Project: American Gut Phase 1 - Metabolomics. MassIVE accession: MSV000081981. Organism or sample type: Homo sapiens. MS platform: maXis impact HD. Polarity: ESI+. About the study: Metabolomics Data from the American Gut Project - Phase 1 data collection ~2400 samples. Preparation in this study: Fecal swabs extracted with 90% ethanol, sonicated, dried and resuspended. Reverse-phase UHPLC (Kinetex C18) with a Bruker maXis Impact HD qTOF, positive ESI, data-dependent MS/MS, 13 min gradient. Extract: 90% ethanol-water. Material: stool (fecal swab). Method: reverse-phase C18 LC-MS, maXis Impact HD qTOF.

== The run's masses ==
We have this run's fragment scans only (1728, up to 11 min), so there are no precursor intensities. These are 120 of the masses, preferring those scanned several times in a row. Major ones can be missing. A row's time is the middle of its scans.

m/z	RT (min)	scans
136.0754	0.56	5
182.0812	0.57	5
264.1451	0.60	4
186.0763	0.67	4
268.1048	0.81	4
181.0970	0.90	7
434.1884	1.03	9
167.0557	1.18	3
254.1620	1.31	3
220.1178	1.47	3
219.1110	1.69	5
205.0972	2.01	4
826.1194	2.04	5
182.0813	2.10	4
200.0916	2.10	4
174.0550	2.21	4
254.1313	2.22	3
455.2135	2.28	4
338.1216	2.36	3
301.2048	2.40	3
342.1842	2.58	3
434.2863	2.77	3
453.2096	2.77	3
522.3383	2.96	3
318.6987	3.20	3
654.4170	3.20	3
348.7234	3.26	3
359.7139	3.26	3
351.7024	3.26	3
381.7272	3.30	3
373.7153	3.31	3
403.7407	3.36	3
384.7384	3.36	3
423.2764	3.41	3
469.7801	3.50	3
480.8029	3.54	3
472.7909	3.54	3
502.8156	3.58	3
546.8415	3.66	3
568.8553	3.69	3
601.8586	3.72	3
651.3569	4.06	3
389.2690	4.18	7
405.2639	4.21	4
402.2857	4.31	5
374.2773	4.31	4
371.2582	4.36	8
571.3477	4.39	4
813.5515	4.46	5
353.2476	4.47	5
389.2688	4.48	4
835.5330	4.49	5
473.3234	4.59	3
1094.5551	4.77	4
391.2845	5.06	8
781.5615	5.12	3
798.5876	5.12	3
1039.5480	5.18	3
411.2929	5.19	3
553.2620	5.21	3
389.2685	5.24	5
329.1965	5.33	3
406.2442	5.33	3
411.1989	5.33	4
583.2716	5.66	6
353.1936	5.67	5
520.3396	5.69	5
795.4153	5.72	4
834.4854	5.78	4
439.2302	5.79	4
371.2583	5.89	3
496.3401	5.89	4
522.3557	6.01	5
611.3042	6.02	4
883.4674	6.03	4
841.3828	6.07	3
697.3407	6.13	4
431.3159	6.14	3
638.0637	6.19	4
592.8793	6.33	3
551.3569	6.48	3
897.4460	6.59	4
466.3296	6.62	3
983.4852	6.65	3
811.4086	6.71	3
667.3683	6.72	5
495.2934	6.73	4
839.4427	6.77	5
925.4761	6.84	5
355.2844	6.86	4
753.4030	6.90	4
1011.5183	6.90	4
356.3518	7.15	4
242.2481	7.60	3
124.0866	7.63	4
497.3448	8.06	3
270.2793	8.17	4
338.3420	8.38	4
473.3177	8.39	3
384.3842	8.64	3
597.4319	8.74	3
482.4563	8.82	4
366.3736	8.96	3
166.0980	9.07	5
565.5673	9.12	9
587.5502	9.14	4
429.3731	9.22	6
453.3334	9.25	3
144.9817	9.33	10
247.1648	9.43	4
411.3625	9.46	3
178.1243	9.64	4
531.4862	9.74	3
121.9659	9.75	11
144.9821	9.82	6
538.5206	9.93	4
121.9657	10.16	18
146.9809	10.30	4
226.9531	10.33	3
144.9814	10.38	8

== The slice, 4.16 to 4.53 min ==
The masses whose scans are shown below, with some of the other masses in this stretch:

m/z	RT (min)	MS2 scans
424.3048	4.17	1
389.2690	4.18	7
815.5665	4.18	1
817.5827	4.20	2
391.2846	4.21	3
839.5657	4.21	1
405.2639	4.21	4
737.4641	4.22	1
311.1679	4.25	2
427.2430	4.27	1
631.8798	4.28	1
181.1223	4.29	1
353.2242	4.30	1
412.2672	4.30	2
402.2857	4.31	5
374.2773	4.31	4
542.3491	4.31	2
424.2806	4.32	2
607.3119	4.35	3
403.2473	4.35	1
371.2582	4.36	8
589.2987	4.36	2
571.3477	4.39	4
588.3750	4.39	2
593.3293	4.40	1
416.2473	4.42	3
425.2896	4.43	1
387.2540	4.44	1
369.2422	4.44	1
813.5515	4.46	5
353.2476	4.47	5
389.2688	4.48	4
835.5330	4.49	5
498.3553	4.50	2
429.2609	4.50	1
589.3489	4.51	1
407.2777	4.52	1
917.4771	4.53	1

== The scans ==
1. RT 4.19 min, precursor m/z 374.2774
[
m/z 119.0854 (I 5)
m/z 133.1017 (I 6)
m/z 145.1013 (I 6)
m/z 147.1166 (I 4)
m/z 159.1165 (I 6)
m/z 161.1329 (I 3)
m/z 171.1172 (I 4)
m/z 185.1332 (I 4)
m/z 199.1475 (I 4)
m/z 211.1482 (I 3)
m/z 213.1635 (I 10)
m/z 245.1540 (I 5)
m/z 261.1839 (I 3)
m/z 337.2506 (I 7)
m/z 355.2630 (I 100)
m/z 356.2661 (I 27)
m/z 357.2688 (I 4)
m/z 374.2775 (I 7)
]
Fragments with one fitting formula: 159.1165 C12H15+, 145.1013 C11H13+.

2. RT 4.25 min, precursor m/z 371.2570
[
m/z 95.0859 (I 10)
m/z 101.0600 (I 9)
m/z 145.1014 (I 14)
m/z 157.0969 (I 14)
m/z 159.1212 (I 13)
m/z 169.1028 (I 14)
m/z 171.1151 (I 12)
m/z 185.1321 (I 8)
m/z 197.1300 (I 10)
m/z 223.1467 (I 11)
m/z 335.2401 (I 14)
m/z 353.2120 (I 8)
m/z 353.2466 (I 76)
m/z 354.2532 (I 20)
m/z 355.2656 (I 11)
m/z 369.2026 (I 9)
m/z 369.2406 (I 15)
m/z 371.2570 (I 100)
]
Tentative composition C24H35O3+. May be an in-source fragment.
Assigned peaks:
  95.0859 C7H11+
  101.0600 C5H9O2+
  145.1014 C11H13+
  185.1321 C14H17+
  223.1467 C17H19+
  353.2466 C24H33O2+ (loss of H2O)
  354.2532 C24H34O2+•
  371.2570 C24H35O3+ precursor

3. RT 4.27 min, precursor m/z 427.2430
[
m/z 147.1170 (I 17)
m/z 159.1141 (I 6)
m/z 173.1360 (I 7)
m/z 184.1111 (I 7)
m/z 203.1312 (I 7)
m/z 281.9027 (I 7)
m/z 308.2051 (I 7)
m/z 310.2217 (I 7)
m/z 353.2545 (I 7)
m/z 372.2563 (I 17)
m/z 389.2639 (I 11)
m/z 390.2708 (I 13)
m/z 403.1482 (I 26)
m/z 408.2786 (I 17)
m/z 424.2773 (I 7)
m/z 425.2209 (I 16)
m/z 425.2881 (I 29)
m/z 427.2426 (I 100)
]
Fragments with one fitting formula: 147.1170 C11H15+.

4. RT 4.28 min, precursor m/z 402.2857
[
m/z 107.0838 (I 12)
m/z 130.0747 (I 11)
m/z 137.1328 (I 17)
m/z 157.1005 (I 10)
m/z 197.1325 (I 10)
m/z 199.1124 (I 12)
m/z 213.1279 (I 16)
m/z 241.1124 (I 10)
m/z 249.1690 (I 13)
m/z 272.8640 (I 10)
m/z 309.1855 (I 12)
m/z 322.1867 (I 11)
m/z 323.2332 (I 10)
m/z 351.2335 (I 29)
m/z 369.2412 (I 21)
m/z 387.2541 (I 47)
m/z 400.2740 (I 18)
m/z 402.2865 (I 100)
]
Fragments with one fitting formula: 157.1005 C12H13+, 137.1328 C10H17+.

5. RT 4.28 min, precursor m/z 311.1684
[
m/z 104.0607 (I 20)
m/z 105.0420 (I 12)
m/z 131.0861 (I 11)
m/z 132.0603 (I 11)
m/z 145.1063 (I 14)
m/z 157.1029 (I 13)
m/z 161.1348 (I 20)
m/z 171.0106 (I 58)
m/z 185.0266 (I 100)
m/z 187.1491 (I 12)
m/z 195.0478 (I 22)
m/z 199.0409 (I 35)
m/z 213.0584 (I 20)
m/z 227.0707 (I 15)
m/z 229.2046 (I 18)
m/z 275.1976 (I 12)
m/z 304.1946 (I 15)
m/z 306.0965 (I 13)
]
Tentative composition C17H27O3S+. A better scan would help confirm this.
Assigned peaks:
  131.0861 C10H11+
  161.1348 C9H21S+
  171.0106 C7H7O3S+
  185.0266 C8H9O3S+
  195.0478 C10H11O2S+
  213.0584 C10H13O3S+ (loss of C7H14)

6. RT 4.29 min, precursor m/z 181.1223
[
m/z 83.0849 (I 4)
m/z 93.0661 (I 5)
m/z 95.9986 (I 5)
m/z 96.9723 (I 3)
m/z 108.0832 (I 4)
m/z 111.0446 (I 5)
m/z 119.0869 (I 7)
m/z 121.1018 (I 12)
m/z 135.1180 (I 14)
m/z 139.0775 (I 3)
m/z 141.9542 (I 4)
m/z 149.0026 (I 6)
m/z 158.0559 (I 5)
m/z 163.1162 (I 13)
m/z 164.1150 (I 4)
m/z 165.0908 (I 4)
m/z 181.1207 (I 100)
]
Ion formula C11H17O2+; adduct and structure open.

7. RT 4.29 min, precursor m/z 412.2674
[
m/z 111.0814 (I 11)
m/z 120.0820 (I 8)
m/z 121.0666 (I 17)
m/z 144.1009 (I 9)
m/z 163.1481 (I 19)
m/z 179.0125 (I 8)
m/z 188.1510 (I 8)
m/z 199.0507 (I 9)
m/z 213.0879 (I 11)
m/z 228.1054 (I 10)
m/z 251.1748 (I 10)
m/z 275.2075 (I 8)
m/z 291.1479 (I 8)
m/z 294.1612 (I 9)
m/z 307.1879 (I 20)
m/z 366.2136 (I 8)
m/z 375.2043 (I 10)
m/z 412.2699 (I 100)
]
Fragments with one fitting formula: 163.1481 C12H19+.

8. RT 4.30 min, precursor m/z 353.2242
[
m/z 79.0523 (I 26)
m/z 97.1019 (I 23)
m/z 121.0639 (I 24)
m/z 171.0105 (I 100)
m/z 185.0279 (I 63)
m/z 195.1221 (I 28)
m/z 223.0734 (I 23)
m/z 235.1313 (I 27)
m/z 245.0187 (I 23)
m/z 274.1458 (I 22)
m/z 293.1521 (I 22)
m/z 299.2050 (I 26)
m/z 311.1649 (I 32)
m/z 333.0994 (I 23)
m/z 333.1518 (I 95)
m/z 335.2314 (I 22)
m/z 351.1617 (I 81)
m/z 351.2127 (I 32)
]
Not annotated.

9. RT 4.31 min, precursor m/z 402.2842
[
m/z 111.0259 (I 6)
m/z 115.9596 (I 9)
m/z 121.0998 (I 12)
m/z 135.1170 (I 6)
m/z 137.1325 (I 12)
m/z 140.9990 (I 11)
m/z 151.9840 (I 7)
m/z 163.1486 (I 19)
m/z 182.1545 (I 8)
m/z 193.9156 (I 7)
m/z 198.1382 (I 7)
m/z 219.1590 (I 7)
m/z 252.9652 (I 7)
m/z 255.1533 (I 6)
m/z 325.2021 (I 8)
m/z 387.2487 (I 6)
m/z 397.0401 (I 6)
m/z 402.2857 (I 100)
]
Fragments with one fitting formula: 137.1325 C10H17+, 135.1170 C10H15+.

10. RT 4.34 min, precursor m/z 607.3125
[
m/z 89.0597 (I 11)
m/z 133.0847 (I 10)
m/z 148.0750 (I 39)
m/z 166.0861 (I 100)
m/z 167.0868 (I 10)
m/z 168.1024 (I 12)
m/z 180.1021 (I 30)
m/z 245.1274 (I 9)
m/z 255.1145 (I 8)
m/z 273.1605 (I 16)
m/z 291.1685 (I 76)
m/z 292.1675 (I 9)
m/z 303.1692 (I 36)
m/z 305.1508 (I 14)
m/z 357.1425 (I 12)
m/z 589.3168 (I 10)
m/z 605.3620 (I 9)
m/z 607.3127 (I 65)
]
Tentative composition C33H43N4O7+. Class: Tetrapyrroles and derivatives.
Assigned peaks:
  148.0750 C9H10NO+
  166.0861 C9H12NO2+
  168.1024 C9H14NO2+
  180.1021 C10H14NO2+
  245.1274 C14H17N2O2+
  291.1685 C16H23N2O3+
  303.1692 C17H23N2O3+
  305.1508 C19H19N3O+•
  357.1425 C19H21N2O5+
  607.3127 C33H43N4O7+ precursor

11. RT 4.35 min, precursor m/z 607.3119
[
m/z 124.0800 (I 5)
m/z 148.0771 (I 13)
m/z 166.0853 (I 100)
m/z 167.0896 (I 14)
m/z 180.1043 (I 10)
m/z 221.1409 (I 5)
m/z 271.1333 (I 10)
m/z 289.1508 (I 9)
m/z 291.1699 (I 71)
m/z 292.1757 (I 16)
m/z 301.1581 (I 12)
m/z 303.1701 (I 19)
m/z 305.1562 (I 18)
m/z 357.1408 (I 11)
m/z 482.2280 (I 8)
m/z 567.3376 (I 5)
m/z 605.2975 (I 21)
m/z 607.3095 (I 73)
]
Tentative composition C33H43N4O7+.
Assigned peaks:
  166.0853 C9H12NO2+
  271.1333 C17H19O3+
  289.1508 C11H21N4O5+
  291.1699 C16H23N2O3+
  301.1581 C22H21O+
  303.1701 C17H23N2O3+
  357.1408 C14H21N4O7+
  482.2280 C26H32N3O6+
  607.3095 C33H43N4O7+ precursor

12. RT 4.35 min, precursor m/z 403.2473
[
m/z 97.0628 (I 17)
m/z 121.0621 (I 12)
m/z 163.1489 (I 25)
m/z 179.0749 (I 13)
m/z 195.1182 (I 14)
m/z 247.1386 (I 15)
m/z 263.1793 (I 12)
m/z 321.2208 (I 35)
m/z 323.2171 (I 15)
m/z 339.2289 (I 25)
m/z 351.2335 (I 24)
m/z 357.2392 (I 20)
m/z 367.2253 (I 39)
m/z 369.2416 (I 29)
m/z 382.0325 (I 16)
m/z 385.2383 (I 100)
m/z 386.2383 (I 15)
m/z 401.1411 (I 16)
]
Ion formula C24H35O5+; adduct and structure open.

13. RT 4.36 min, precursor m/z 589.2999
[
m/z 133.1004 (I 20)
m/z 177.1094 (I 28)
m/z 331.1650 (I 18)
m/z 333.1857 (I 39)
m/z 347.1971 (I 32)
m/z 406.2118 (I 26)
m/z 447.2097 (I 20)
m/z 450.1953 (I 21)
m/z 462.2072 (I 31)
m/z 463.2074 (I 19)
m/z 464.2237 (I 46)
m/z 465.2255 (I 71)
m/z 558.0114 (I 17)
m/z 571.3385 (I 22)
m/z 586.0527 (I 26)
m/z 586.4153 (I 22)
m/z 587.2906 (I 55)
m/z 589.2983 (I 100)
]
Tentative composition C33H41N4O6+. A better scan would help confirm this.
Assigned peaks:
  133.1004 C10H13+
  331.1650 C18H23N2O4+
  347.1971 C19H27N2O4+
  406.2118 C24H28N3O3+
  462.2072 C31H28NO3+
  463.2074 C26H29N3O5+•
  465.2255 C28H33O6+
  589.2983 C33H41N4O6+ precursor

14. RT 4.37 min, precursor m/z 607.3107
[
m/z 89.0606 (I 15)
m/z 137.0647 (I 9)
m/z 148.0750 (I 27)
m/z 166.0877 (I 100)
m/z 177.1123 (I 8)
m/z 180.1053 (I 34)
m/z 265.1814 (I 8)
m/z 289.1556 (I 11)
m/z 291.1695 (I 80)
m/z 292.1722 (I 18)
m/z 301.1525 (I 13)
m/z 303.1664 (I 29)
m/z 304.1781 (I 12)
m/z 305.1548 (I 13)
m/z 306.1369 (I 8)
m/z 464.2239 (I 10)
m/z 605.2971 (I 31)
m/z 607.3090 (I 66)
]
Tentative composition C33H43N4O7+. A better scan would help confirm this.

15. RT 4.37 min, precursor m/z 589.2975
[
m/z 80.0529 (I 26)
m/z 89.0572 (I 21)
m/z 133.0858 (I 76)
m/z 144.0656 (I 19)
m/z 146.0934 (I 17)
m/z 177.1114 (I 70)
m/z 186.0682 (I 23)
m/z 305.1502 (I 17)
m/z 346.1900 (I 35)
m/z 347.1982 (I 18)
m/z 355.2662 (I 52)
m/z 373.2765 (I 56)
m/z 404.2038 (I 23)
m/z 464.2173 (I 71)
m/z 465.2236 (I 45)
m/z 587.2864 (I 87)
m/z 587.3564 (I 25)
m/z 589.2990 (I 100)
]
Tentative composition C30H46NaO10+. This ion alone may not settle the call.

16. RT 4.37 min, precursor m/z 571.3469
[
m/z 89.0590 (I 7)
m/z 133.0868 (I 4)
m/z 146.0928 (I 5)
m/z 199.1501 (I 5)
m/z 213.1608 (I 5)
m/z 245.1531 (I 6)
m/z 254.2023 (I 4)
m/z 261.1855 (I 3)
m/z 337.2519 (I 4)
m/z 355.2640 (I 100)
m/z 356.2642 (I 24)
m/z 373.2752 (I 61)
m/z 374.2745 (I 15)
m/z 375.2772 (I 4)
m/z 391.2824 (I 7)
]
Ion formula C30H51O10+; adduct and structure open. Much of the strong signal is not assigned to this ion.

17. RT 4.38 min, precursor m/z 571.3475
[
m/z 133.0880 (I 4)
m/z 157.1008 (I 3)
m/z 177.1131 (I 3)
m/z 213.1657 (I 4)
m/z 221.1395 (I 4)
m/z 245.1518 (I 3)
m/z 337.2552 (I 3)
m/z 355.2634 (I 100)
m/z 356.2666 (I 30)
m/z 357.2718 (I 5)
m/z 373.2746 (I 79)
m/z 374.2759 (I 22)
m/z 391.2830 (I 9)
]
Ion formula C30H51O10+; adduct and structure open. Much of the strong signal is not assigned to this ion.

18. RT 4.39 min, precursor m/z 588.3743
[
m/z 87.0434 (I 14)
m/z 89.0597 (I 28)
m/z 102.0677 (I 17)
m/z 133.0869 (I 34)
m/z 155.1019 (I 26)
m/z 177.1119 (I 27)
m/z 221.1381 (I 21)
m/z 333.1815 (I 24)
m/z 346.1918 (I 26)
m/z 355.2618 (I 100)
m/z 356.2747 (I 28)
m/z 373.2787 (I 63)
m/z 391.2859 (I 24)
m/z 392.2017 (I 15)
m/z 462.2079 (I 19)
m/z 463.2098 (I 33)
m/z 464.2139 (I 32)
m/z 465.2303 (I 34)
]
Tentative composition C30H54NO10+.

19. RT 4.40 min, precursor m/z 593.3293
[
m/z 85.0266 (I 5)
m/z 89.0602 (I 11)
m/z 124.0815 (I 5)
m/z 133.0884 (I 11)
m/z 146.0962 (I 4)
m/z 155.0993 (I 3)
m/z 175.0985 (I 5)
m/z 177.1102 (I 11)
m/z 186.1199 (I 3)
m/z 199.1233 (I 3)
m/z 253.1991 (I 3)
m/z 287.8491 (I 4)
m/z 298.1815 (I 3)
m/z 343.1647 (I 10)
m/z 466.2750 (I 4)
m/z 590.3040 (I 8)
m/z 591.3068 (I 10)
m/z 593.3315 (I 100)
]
Tentative composition C30H50NaO10+. This ion alone may not settle the call.

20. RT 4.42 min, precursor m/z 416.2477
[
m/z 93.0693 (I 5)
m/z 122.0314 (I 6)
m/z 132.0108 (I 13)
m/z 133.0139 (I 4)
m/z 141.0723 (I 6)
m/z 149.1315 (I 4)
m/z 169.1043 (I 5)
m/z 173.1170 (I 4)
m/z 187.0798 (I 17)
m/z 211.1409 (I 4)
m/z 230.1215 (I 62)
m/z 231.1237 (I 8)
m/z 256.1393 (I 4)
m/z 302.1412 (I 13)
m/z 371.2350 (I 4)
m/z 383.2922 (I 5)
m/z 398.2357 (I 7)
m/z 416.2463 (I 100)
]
Losses from the precursor: H2O to 398.2357. Fragments with one fitting formula: 173.1170 C9H17O3+, 149.1315 C11H17+, 93.0693 C7H9+.

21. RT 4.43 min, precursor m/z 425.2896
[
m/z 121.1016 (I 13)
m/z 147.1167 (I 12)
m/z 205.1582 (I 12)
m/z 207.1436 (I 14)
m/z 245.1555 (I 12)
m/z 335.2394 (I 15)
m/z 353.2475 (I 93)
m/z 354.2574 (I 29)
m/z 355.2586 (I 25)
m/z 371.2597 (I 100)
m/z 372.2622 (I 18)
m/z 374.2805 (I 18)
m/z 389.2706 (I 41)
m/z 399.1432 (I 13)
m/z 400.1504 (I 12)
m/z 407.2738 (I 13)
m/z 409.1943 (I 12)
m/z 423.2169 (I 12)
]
Likely formula C24H40O6 ([M+H]+, ion C24H41O6+).

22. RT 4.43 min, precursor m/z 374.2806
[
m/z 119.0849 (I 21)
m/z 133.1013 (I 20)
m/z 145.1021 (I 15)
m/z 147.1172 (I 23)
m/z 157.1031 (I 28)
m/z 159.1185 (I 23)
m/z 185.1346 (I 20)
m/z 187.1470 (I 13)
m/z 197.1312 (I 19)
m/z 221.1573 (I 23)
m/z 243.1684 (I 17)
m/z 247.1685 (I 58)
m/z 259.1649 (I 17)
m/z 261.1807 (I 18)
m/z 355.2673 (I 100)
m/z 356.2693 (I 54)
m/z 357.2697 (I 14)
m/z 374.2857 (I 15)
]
Losses from the precursor: H2O to 356.2693. Fragments with one fitting formula: 133.1013 C10H13+, 119.0849 C9H11+.

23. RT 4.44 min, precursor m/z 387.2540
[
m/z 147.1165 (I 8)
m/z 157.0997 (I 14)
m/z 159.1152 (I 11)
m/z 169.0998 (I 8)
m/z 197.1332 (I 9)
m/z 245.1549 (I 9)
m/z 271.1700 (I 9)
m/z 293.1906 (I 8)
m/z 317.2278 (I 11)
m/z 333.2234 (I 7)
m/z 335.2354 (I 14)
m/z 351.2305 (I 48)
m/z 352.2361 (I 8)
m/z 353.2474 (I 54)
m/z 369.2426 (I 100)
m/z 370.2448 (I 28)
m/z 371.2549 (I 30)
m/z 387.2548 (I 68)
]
Losses from the precursor: H2O to 369.2426. Candidate ion formulas, none certain: C24H35O4+, score 0.87. If C24H35O4+: fragment formulas: 369.2426 C24H33O3+, 351.2305 C24H31O2+, 293.1906 C21H25O+, 169.0998 C13H13+, 147.1165 C11H15+.

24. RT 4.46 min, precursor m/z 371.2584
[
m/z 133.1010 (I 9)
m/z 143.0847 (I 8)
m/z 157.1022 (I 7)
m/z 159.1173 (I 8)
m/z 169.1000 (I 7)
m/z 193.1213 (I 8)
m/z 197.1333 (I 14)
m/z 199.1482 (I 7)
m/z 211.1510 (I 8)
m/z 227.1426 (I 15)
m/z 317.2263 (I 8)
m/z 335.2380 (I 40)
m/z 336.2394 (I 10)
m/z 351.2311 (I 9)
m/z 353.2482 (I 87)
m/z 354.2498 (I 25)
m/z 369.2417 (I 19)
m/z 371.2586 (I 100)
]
Likely formula C24H38O5 ([M+H-2H2O]+, ion C24H35O3+).

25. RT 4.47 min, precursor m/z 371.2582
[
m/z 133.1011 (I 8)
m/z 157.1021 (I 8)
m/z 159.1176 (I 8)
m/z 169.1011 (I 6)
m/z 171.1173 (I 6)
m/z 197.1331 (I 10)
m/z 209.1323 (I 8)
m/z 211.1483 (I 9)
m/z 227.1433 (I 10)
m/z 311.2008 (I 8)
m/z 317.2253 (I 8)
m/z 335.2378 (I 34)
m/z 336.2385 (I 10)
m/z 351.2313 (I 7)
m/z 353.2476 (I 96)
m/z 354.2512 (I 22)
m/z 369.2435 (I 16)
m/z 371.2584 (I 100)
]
Likely formula C24H38O5 ([M+H-2H2O]+, ion C24H35O3+).
Assigned peaks:
  133.1011 C10H13+
  169.1011 C13H13+
  171.1173 C13H15+
  209.1323 C16H17+
  211.1483 C16H19+
  227.1433 C16H19O+
  311.2008 C21H27O2+ (loss of C3H8O)
  317.2253 C24H29+ (loss of 3 H2O)
  353.2476 C24H33O2+ (loss of H2O)
  371.2584 C24H35O3+ precursor
Possible structures (probability):
  0.16 7-Ketodeoxycholic acid, CC(CCC(=O)O)C1CCC2C3C(=O)CC4CC(O)CCC4(C)C3CC(O)C12C as [M+H-2H2O]+
  0.03 3-Oxo-5beta-chola-7,9(11)-dien-24-oic Acid, CC(CCC(=O)O)C1CCC2C3=CCC4CC(=O)CCC4(C)C3=CCC21C as [M+H]+
  0.81 not listed

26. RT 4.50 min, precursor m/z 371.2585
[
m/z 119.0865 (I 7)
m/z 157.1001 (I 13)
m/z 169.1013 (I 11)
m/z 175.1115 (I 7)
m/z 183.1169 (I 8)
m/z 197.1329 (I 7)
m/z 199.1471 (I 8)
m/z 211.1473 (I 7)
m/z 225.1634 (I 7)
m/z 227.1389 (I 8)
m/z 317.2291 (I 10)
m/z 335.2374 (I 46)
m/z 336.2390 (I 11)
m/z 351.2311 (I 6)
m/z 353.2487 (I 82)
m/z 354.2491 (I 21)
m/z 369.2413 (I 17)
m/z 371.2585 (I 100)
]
Likely formula C24H38O5 ([M+H-2H2O]+, ion C24H35O3+).

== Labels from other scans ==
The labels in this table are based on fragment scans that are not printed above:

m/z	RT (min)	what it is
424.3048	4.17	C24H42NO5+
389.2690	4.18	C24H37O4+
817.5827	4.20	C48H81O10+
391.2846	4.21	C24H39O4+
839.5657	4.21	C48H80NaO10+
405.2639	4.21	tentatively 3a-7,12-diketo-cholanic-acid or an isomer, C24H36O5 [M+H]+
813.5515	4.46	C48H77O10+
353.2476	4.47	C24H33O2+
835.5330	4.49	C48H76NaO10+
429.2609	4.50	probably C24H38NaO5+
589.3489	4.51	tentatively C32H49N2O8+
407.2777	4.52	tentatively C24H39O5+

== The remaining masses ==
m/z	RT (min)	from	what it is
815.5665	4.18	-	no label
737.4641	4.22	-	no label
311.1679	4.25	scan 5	tentatively C17H27O3S+
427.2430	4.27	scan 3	no label
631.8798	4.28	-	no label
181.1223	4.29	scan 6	probably C11H17O2+
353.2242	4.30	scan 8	no label
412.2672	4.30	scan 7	no label
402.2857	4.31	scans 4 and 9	no label
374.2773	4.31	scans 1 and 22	no label
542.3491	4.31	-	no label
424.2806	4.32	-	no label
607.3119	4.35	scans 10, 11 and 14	tentatively C33H43N4O7+
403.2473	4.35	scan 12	probably C24H35O5+
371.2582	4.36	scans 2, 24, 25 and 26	probably C24H38O5 [M+H-2H2O]+
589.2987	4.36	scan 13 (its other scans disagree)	tentatively C33H41N4O6+
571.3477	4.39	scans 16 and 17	probably C30H51O10+ (the spectrum may be mixed)
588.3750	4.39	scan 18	tentatively C30H54NO10+
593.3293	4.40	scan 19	tentatively C30H50NaO10+
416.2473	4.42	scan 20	no label
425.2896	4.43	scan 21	probably C24H40O6 [M+H]+
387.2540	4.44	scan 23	no label
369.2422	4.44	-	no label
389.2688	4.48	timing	probably [M+H-2H2O]+ of the molecule that gives 425.2896 (C24H40O6)
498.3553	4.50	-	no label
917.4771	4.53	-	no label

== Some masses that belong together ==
- At 4.43 min, 2 masses probably come from one molecule, C24H40O6: 425.2896 [M+H]+ and 389.2688 [M+H-2H2O]+.